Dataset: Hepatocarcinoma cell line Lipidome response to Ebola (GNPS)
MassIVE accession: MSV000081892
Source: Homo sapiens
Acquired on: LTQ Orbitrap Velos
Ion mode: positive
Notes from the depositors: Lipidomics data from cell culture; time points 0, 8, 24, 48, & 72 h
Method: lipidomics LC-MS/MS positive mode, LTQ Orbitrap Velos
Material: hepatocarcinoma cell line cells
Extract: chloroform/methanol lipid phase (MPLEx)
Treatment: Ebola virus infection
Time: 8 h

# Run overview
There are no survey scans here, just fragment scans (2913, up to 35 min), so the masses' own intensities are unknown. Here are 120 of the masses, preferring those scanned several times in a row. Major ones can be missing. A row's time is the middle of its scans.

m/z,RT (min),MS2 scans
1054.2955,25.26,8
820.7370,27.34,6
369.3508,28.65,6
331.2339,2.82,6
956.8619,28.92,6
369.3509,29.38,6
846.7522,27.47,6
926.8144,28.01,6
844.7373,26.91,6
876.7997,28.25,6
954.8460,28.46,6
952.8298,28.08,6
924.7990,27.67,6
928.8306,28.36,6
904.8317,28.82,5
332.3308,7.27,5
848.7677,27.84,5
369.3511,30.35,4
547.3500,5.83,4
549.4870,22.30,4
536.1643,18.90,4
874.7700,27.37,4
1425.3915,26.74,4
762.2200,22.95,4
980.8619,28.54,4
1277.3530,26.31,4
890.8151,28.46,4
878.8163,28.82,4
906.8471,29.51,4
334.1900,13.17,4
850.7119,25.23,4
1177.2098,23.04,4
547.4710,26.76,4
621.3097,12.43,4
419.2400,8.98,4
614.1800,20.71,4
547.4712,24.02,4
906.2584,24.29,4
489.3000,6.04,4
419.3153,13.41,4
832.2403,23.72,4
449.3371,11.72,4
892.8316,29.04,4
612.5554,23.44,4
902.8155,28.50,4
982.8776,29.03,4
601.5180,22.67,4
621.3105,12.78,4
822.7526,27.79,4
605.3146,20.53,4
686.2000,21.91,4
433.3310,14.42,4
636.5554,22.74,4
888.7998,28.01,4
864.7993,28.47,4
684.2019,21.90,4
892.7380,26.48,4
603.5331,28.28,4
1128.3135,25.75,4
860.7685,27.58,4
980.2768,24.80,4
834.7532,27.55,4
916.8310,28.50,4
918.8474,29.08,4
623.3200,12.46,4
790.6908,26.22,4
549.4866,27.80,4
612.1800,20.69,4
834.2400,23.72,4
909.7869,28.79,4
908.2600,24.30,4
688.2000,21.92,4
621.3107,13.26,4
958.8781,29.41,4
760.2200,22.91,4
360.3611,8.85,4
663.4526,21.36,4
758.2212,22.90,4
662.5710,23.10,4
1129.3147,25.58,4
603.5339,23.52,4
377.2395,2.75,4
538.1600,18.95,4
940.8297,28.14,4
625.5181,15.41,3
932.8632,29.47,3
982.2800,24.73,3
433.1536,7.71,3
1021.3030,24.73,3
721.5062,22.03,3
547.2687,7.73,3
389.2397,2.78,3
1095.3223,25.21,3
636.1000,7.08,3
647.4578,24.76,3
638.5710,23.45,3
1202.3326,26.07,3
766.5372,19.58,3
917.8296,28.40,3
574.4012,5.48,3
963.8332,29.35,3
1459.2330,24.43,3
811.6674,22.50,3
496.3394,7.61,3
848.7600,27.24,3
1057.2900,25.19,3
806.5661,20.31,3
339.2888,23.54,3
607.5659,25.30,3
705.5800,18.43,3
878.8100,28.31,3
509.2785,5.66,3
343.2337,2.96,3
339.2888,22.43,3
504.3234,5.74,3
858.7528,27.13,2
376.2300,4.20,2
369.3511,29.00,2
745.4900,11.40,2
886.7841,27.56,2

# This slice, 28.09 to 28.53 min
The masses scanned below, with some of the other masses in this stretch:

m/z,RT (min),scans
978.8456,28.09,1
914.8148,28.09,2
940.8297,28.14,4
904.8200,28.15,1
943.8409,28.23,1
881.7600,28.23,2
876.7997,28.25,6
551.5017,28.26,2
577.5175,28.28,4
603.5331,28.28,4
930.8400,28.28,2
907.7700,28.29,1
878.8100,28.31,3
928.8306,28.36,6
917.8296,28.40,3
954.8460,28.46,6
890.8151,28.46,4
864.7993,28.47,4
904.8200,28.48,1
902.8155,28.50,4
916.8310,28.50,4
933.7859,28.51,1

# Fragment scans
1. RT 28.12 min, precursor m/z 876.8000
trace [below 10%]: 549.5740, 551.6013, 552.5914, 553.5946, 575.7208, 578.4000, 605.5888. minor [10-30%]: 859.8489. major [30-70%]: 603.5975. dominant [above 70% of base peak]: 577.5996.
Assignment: Tentative composition C55H106NO6+. This scan alone may not settle the call.

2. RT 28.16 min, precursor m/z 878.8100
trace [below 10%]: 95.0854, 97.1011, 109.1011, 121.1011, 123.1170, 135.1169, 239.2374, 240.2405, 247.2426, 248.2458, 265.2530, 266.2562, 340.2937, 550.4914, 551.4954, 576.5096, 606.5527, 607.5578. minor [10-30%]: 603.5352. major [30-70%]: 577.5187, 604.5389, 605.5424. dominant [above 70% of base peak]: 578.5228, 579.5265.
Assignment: Composition C55H106NO6+; not identified further. The selected precursor is its M+2 isotope peak.

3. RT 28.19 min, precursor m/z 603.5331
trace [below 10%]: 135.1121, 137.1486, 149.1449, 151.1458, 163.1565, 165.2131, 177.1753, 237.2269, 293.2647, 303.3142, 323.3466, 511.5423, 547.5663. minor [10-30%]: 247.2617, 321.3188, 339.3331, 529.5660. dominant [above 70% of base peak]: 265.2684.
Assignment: Tentative composition C39H71O4+. Some main peaks are unassigned, so the spectrum may be mixed.

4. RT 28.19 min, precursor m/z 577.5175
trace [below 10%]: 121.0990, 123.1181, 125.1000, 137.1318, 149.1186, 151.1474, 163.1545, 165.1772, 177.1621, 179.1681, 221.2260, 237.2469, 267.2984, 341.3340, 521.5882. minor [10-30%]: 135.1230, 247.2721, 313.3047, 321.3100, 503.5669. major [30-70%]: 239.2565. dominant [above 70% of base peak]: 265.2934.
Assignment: Tentative composition C37H69O4+. This scan alone may not settle the call. Some main peaks are unassigned, so the spectrum may be mixed.

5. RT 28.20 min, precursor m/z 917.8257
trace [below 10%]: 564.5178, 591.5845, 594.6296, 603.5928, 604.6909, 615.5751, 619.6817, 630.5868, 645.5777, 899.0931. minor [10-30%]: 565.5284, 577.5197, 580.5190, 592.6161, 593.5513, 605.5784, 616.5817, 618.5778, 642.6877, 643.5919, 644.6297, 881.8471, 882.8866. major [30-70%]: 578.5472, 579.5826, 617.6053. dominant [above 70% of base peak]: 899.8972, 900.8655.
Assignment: Tentative composition C57H109N2O6+. This ion alone may not settle the call.

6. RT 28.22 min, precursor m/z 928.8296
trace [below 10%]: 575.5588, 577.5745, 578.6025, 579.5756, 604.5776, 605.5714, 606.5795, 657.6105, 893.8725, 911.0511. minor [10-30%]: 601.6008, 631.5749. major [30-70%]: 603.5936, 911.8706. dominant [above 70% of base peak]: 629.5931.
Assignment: Tentative composition C59H110NO6+. Likely class: Glycerolipids.

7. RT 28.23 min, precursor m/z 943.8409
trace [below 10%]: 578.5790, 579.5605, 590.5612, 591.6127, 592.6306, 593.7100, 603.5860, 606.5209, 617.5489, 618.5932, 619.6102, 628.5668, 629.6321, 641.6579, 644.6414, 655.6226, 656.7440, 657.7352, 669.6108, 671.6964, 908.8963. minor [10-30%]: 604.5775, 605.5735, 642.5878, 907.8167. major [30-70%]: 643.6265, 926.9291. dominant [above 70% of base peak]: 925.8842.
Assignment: Tentative composition C59H111N2O6+. This ion alone may not settle the call. Some main peaks are unassigned, so the spectrum may be mixed.

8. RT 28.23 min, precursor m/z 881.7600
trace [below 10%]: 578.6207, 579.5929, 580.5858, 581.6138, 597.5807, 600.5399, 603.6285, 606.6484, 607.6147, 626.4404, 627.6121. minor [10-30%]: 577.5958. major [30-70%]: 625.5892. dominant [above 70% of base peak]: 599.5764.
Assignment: C55H102NaO6+; most likely C55H102O6 as [M+Na]+. No structure assigned. This scan alone may not settle the call.
Assigned peaks:
- 597.5807: C38H77O4+
- 625.5892: C41H78NaO2+

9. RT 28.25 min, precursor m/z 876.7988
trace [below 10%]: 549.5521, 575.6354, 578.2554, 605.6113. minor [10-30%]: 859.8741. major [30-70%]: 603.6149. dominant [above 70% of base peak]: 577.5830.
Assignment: Tentative composition C55H106NO6+.

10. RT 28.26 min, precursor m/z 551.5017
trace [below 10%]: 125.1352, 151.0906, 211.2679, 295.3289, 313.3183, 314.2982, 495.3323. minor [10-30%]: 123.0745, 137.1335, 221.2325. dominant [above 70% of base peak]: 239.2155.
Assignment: Composition C35H67O4+; not identified further. This scan alone may not settle the call.

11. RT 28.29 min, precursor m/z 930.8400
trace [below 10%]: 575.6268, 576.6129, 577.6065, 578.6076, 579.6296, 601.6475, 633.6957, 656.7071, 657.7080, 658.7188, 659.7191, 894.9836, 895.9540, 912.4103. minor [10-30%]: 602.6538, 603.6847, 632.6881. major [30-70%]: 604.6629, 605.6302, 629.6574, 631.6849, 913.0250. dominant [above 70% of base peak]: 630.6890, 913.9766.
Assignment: Tentative composition C59H110NO6+. The selected precursor is its M+2 isotope peak.

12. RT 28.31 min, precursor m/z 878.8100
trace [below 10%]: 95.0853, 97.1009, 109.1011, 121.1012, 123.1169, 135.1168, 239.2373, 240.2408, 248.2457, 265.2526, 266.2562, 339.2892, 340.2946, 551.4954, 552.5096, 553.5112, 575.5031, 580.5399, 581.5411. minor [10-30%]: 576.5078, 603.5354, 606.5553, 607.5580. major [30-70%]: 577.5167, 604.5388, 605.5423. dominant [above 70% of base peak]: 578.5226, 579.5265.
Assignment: Tentative composition C55H106NO6+. The selected precursor is its M+2 isotope peak.

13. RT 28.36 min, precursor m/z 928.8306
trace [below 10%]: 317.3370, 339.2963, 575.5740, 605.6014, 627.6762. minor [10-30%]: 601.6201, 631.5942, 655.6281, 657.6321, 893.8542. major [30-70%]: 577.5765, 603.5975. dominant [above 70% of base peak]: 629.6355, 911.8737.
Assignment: Tentative composition C59H110NO6+.

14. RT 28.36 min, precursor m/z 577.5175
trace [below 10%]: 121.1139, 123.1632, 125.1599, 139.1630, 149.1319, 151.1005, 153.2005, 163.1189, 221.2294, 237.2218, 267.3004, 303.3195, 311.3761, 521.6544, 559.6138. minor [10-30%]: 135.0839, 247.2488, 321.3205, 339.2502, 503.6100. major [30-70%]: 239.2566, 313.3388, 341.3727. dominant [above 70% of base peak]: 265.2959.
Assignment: Tentative composition C37H69O4+. Some main peaks are unassigned, so the spectrum may be mixed.

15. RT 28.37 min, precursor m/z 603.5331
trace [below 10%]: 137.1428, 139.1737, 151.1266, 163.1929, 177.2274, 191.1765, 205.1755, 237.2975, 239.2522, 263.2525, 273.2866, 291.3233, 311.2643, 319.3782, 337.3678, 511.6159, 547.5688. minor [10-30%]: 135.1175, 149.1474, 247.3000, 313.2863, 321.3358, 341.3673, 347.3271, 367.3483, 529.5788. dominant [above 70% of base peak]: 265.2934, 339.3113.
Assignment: Tentative composition C39H71O4+. Some main peaks are unassigned, so the spectrum may be mixed.

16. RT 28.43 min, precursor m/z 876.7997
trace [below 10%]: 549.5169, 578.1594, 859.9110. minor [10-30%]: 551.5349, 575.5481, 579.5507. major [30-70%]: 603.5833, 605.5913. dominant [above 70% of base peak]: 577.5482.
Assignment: Composition C55H106NO6+; not identified further. This scan alone may not settle the call.

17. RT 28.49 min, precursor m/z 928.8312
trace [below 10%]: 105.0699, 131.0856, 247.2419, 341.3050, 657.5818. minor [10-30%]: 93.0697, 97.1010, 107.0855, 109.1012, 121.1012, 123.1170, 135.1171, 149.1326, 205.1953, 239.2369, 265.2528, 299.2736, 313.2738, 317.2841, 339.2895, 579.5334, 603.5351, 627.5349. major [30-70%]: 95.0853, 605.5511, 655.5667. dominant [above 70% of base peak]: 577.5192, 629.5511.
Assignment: Lipid: TG 56:4 (C59H106O6, [M+NH4]+). Sum composition; the individual chains are not resolved.
Assigned peaks:
- 93.0697: C7H9+
- 95.0853: C7H11+
- 97.1010: C7H13+
- 105.0699: C8H9+
- 107.0855: C8H11+
- 109.1012: C8H13+
- 121.1012: C9H13+
- 123.1170: C9H15+
- 131.0856: C10H11+
- 135.1171: C10H15+
- 149.1326: C11H17+
- 205.1953: C15H25+
- 239.2369: C16H31O+
- 247.2419: C18H31+
- 265.2528: C18H33O+
- 299.2736: C22H35+
- 313.2738: C19H37O3+
- 317.2841: C22H37O+
- 339.2895: C21H39O3+
- 341.3050: C21H41O3+
- 577.5192: C37H69O4+
- 579.5334: C37H71O4+
- 603.5351: C39H71O4+
- 605.5511: C39H73O4+
- 627.5349: C41H71O4+
- 629.5511: C41H73O4+
- 655.5667: C43H75O4+
- 657.5818: C43H77O4+

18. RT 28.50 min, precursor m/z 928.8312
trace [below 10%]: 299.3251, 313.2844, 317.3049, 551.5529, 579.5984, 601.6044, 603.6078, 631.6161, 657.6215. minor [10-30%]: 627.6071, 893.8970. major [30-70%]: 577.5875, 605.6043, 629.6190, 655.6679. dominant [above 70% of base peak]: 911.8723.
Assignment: Tentative composition C59H110NO6+.

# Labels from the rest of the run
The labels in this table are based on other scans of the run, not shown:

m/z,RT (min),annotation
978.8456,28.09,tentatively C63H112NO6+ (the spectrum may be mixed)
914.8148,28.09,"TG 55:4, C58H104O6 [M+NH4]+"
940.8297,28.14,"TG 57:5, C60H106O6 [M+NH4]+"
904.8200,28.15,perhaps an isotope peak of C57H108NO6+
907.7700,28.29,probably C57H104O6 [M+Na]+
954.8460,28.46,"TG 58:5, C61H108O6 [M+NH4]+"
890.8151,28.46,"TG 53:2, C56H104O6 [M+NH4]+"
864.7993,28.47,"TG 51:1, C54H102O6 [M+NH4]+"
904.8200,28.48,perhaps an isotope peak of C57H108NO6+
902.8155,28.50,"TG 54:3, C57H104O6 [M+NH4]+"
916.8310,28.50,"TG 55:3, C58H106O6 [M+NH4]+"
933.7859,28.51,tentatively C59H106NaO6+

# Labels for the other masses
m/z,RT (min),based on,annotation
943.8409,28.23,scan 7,tentatively C59H111N2O6+ (the spectrum may be mixed)
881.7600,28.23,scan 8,probably C55H102O6 [M+Na]+
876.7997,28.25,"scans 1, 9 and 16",tentatively C55H106NO6+
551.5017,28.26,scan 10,probably C35H67O4+
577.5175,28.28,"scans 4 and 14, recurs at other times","tentatively C37H69O4+ (the spectrum may be mixed) (perhaps background, or a peak's tail)"
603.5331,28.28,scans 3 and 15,tentatively C39H71O4+ (the spectrum may be mixed)
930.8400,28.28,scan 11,perhaps an isotope peak of C59H110NO6+
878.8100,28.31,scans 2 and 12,perhaps an isotope peak of C55H106NO6+
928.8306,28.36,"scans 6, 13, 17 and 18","TG 56:4, C59H106O6 [M+NH4]+"
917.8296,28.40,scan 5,tentatively C57H109N2O6+